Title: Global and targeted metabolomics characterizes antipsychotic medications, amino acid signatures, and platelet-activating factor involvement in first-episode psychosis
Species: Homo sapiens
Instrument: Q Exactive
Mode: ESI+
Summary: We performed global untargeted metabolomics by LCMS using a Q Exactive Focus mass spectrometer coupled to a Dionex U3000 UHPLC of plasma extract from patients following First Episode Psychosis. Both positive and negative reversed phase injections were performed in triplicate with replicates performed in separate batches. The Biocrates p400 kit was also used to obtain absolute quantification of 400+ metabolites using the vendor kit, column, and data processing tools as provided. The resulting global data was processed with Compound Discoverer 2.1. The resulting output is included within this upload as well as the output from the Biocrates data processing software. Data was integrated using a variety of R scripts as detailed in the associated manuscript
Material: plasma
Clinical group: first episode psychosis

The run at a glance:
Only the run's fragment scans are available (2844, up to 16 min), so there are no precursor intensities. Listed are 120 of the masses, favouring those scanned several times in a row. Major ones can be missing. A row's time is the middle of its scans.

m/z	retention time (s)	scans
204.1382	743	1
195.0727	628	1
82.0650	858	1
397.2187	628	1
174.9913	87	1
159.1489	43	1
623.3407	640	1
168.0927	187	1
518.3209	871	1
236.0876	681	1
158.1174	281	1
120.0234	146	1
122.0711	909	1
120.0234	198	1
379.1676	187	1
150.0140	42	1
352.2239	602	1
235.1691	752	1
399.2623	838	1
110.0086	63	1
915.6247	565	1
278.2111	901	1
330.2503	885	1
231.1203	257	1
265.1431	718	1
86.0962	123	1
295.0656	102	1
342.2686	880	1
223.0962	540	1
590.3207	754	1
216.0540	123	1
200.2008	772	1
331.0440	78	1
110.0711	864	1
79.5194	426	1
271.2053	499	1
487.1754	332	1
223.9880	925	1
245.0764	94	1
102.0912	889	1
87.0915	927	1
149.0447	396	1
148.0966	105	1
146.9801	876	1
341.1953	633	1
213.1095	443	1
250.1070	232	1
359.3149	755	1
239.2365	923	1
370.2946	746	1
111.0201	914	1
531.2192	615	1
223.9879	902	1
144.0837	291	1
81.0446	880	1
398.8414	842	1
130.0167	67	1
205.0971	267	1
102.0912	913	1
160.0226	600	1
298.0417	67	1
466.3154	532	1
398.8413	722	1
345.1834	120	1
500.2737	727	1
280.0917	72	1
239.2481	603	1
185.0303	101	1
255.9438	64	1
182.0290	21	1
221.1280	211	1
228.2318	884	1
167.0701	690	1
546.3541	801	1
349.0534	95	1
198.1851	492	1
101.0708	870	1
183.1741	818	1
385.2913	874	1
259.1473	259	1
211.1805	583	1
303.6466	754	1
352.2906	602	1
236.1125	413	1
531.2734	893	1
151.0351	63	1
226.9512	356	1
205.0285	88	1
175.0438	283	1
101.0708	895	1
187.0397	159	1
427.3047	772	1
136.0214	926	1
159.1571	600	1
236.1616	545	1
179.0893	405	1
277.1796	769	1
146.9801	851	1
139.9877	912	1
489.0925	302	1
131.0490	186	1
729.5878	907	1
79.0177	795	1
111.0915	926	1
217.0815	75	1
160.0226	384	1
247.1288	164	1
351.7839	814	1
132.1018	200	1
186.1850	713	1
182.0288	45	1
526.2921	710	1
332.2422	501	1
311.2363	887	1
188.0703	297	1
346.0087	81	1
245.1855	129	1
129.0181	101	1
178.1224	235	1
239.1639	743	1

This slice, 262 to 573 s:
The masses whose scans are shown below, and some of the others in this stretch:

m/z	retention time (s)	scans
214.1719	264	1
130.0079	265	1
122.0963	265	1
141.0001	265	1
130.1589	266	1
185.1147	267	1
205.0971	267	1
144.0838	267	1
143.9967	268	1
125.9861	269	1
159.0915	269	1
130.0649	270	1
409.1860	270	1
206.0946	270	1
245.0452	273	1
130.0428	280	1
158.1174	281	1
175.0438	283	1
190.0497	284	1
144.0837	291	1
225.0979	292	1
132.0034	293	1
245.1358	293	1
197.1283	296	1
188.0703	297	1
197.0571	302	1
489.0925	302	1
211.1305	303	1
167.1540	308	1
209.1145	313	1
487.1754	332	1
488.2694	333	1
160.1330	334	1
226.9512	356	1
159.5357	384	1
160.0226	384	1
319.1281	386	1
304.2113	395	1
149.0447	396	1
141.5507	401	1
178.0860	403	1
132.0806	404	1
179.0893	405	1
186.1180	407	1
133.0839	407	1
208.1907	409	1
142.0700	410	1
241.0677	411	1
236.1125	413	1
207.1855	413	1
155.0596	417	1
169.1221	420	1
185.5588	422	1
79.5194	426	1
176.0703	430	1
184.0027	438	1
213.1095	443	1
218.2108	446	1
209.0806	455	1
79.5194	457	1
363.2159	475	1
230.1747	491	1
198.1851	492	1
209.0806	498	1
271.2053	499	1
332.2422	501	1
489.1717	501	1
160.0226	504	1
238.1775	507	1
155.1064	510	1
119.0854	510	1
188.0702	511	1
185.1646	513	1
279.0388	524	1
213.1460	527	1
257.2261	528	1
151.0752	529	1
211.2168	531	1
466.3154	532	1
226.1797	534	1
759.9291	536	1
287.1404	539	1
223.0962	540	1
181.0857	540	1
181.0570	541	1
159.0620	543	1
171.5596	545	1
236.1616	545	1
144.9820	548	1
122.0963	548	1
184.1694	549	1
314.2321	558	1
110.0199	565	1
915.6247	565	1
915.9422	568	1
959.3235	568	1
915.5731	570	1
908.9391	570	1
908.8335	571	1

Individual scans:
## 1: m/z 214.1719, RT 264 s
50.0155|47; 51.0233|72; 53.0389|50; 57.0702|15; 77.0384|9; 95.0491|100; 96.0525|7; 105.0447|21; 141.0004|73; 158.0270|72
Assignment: No annotation.

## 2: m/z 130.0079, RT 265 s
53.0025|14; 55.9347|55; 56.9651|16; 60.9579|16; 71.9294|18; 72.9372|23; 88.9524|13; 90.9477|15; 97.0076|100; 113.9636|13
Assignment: Likely inorganic or metal-containing ion.

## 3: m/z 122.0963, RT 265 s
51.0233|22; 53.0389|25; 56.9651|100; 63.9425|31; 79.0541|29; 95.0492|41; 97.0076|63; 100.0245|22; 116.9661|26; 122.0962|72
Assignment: The ion is C8H12N+. A better scan would help confirm this. Much of the strong signal is not assigned to this ion.

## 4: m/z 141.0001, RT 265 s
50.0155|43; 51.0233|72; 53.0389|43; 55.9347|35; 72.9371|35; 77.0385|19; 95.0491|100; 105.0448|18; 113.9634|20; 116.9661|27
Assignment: The ion is C6H5O2S+. Possibly formed in the source. Much of the strong signal is not assigned to this ion.

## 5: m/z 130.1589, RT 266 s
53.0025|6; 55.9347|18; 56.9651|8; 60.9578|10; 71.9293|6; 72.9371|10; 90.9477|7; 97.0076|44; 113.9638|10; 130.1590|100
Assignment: Ion formula probably C8H20N+. This spectrum alone may not be enough to confirm it.

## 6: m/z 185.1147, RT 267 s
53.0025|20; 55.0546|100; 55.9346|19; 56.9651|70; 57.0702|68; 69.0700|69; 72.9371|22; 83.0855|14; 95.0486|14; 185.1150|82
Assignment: Low-mass fragments fit 57.0702 C4H9+.

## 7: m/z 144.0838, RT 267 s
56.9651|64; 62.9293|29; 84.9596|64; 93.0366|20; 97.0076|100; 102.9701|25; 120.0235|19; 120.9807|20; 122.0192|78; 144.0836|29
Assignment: No confident match or formula.

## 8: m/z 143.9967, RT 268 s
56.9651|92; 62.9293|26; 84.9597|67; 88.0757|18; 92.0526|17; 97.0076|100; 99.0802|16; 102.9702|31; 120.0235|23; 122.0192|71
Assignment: No confident match or formula.

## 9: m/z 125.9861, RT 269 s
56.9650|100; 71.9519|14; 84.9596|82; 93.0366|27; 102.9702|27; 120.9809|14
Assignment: Likely inorganic or metal-containing ion.

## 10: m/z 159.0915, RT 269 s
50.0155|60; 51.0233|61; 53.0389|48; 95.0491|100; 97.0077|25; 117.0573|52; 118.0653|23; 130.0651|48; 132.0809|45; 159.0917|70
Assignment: The ion is C10H11N2+. Another ion of the same compound would help confirm this.

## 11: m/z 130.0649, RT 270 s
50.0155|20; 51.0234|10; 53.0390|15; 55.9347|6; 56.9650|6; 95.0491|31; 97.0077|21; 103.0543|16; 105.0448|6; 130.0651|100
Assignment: The ion is C9H8N+.

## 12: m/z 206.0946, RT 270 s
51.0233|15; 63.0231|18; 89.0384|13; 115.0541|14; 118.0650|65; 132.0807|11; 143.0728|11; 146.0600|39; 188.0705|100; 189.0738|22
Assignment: Low-mass fragments fit 118.0650 C8H8N+, 115.0541 C9H7+, 89.0384 C7H5+, 63.0231 C5H3+, 51.0233 C4H3+.

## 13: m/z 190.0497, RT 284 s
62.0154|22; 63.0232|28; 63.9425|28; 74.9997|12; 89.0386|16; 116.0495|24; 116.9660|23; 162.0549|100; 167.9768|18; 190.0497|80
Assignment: Assigned product ions: 162.0549 C9H8NO2+, 63.0232 C5H3+. [M+H]+ of C10H7NO3; best candidate, uncertain: Kynurenic acid, O=C(O)c1cc(=O)c2ccccc2[nH]1.
Structure candidates for C10H7NO3 [M+H]+, most likely first:
  Kynurenic acid, O=C(O)c1cc(=O)c2ccccc2[nH]1: 52%
  8-hydroxy-2-quinolinecarboxylic acid, O=C(O)c1ccc2cccc(O)c2n1: 26%
  3-Hydroxyquinoline-2-carboxylic acid, O=C(O)c1nc2ccccc2cc1O: 7%
  other: 15%

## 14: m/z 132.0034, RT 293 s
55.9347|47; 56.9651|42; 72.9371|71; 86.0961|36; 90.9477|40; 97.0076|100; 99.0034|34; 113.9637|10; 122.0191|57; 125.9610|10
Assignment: Unassigned.

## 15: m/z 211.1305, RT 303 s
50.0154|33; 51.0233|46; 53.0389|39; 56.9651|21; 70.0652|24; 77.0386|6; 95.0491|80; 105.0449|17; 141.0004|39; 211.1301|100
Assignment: No confident match or formula.

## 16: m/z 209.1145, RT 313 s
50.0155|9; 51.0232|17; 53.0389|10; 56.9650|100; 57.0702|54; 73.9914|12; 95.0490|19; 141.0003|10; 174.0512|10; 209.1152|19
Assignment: Low-mass fragments fit 57.0702 C4H9+, 53.0389 C4H5+.

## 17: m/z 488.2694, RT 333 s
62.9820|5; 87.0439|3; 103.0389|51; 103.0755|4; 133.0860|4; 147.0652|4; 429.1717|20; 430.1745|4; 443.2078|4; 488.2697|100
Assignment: Ion formula probably C20H42NO12+. This spectrum alone may not be enough to confirm it.

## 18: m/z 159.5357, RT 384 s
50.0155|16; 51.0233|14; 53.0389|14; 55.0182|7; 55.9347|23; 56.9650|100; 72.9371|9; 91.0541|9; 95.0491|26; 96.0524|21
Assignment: Unassigned.

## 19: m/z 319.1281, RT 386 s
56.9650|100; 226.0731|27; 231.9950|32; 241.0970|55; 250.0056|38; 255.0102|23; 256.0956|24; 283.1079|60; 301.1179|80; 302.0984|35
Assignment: Likely formula C16H18N2O5 ([M+H]+, ion C16H19N2O5+).
Structure candidates for C16H18N2O5 [M+H]+, most likely first:
  C=CC1=C(C)C(=O)NC1(O)C=C1NC(=O)C(CCC(=O)O)=C1C: 7%
  C=CC1=C(C)C(O)(C=C2NC(=O)C(CCC(=O)O)=C2C)NC1=O: 4%
  other: 89%

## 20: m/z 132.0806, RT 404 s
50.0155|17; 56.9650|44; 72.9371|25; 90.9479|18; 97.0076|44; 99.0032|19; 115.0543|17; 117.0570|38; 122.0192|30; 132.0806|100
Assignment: The ion is C9H10N+.

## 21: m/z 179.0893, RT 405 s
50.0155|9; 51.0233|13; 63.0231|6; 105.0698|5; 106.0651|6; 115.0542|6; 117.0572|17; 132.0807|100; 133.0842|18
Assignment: Likely formula C10H11NO2 ([M+H]+, ion C10H12NO2+). The selected precursor is its M+1 isotope peak.

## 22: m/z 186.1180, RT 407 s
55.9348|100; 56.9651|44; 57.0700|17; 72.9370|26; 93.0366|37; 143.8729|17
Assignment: Ion formula probably C8H18NaO3+. The selected precursor is its M+1 isotope peak.

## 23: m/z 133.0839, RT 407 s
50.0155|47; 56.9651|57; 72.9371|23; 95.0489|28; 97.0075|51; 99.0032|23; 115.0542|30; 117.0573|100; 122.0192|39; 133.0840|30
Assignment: The ion is C9H10N+. The selected precursor is its M+1 isotope peak.

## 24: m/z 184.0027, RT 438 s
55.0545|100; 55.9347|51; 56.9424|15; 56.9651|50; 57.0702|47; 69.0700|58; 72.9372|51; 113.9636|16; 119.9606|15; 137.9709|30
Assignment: Likely inorganic or metal-containing ion.

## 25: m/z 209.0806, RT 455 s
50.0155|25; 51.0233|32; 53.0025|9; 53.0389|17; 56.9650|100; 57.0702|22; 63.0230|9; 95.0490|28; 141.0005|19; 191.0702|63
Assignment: The ion is C11H13O4+.

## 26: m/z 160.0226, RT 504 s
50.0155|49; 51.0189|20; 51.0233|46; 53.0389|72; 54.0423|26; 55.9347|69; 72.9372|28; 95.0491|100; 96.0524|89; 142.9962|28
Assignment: Neutral losses: NH3 to 142.9962.

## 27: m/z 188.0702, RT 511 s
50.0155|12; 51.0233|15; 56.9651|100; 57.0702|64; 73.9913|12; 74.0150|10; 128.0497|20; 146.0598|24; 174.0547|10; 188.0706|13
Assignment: Ion formula probably C11H10NO2+. This spectrum alone may not be enough to confirm it.

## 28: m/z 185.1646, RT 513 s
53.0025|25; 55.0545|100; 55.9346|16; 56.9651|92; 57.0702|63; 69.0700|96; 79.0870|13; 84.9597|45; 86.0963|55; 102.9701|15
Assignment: Ion formula probably C10H21N2O+.

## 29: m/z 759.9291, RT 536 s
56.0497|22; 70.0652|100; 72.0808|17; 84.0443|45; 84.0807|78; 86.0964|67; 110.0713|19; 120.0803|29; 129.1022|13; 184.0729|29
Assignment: Low-mass fragments fit 120.0803 C8H10N+, 86.0964 C5H12N+, 84.0807 C5H10N+, 84.0443 C4H6NO+, 70.0652 C4H8N+.

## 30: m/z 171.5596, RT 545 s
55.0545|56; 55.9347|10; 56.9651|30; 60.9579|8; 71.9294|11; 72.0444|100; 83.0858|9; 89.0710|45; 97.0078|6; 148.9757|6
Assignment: Unassigned.

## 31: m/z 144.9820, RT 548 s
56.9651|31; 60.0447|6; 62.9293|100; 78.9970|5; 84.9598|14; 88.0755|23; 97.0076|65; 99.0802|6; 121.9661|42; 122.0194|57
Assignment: Likely inorganic or metal-containing ion. A better scan would help confirm this.

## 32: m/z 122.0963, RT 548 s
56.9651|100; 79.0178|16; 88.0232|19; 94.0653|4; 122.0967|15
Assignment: The ion is C8H12N+. A better scan would help confirm this. Much of the strong signal is not assigned to this ion.

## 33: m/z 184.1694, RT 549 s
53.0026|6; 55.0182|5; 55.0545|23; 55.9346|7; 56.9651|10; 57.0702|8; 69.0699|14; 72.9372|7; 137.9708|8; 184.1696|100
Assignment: Peaks explained: 69.0699 C5H9+, 57.0702 C4H9+, 55.0545 C4H7+, 53.0026 C3HO+. Ion formula probably C11H22NO+.

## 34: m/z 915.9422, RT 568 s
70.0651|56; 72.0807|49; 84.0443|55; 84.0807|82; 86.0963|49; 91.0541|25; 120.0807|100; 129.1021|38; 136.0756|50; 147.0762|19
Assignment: Low-mass fragments fit 136.0756 C8H10NO+, 120.0807 C8H10N+, 84.0807 C5H10N+, 84.0443 C4H6NO+, 70.0651 C4H8N+.

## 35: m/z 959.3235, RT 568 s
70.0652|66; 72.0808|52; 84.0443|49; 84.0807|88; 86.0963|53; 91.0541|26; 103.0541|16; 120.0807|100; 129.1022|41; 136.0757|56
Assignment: Low-mass fragments fit 136.0757 C8H10NO+, 120.0807 C8H10N+, 86.0963 C5H12N+, 84.0807 C5H10N+, 70.0652 C4H8N+.

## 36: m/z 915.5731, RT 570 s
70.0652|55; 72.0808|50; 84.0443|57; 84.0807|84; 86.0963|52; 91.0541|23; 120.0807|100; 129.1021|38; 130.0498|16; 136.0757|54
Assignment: Low-mass fragments fit 136.0757 C8H10NO+, 120.0807 C8H10N+, 84.0807 C5H10N+, 84.0443 C4H6NO+, 70.0652 C4H8N+.

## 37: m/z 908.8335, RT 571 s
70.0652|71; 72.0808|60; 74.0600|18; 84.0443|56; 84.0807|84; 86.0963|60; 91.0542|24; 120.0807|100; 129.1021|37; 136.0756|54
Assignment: Low-mass fragments fit 120.0807 C8H10N+, 86.0963 C5H12N+, 84.0807 C5H10N+, 72.0808 C4H10N+, 70.0652 C4H8N+.

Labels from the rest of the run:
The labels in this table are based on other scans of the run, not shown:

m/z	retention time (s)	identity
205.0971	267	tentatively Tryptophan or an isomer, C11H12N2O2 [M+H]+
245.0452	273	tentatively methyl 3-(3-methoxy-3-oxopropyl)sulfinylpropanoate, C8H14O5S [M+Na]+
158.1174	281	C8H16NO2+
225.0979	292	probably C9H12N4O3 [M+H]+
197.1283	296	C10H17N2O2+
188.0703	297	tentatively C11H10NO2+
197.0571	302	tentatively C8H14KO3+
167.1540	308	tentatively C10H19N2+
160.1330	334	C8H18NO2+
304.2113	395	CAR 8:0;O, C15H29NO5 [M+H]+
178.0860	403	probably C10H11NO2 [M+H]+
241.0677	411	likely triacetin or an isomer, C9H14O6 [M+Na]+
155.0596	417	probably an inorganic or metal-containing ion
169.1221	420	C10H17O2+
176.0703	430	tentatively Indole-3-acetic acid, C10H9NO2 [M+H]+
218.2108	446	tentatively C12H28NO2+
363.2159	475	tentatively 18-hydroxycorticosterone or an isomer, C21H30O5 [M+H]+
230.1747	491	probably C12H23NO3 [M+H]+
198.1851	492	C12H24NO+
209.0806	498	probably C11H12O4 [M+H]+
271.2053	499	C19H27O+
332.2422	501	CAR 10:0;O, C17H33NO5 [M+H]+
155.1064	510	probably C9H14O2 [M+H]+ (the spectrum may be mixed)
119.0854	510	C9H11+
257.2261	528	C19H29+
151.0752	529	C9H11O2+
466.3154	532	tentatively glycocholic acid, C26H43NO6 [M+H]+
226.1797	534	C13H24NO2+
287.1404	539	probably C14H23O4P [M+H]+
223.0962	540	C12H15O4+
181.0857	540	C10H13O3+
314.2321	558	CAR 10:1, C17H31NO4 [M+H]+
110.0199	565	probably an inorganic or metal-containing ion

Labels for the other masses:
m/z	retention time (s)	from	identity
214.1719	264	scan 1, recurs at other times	unlabelled (perhaps background, or a peak's tail)
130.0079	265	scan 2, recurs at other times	probably an inorganic or metal-containing ion (perhaps background, or a peak's tail)
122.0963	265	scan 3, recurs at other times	probably C8H12N+ (the spectrum may be mixed) (perhaps background, or a peak's tail)
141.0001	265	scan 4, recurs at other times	probably C6H5O2S+ (the spectrum may be mixed) (perhaps background, or a peak's tail)
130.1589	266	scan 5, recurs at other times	tentatively C8H20N+ (perhaps background, or a peak's tail)
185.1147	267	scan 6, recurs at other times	unlabelled (perhaps background, or a peak's tail)
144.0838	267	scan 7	unlabelled
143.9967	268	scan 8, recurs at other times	unlabelled (perhaps background, or a peak's tail)
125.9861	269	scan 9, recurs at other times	probably an inorganic or metal-containing ion (perhaps background, or a peak's tail)
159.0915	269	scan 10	probably C10H11N2+
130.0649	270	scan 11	probably C9H8N+
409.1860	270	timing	probably [2M+H]+ of the molecule that gives 205.0971 (tentatively Tryptophan or an isomer)
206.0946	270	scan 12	unlabelled
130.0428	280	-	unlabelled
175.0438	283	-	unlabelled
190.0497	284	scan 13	tentatively Kynurenic acid, C10H7NO3 [M+H]+
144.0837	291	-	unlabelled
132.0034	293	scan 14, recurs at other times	unlabelled (perhaps background, or a peak's tail)
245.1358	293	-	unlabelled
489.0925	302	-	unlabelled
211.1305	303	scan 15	unlabelled
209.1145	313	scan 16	unlabelled
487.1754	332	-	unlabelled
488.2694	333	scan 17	tentatively C20H42NO12+
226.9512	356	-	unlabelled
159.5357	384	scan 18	unlabelled
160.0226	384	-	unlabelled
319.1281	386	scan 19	probably C16H18N2O5 [M+H]+
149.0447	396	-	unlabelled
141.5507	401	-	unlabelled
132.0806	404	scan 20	probably C9H10N+
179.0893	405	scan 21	perhaps an isotope peak of C10H12NO2+
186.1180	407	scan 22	perhaps an isotope peak of C8H18NaO3+
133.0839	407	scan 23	perhaps an isotope peak of C9H10N+
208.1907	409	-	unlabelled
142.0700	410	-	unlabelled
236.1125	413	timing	probably [M+NH4]+ of the molecule that gives 241.0677 (likely triacetin or an isomer)
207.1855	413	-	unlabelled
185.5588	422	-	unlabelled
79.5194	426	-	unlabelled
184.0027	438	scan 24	probably an inorganic or metal-containing ion
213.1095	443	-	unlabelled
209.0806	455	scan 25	C11H13O4+
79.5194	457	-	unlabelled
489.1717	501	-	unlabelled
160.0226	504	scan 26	unlabelled
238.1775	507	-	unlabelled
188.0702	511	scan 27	tentatively C11H10NO2+
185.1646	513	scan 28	tentatively C10H21N2O+
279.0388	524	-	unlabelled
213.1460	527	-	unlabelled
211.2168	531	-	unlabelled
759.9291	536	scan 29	unlabelled
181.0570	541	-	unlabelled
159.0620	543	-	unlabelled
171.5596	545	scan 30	unlabelled
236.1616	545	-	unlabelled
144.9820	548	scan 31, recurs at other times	probably an inorganic or metal-containing ion (perhaps background, or a peak's tail)
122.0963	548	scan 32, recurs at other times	probably C8H12N+ (the spectrum may be mixed) (perhaps background, or a peak's tail)
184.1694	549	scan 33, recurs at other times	tentatively C11H22NO+ (perhaps background, or a peak's tail)
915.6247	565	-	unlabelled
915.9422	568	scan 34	unlabelled
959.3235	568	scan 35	unlabelled
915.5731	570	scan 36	unlabelled
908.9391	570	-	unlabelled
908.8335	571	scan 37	unlabelled

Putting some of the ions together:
- At 267 s, 2 masses probably come from one molecule, tentatively Tryptophan or an isomer (C11H12N2O2): 205.0971 [M+H]+ and 409.1860 [2M+H]+.
- At 411 s, 2 masses probably come from one molecule, likely triacetin or an isomer (C9H14O6): 241.0677 [M+Na]+ and 236.1125 [M+NH4]+.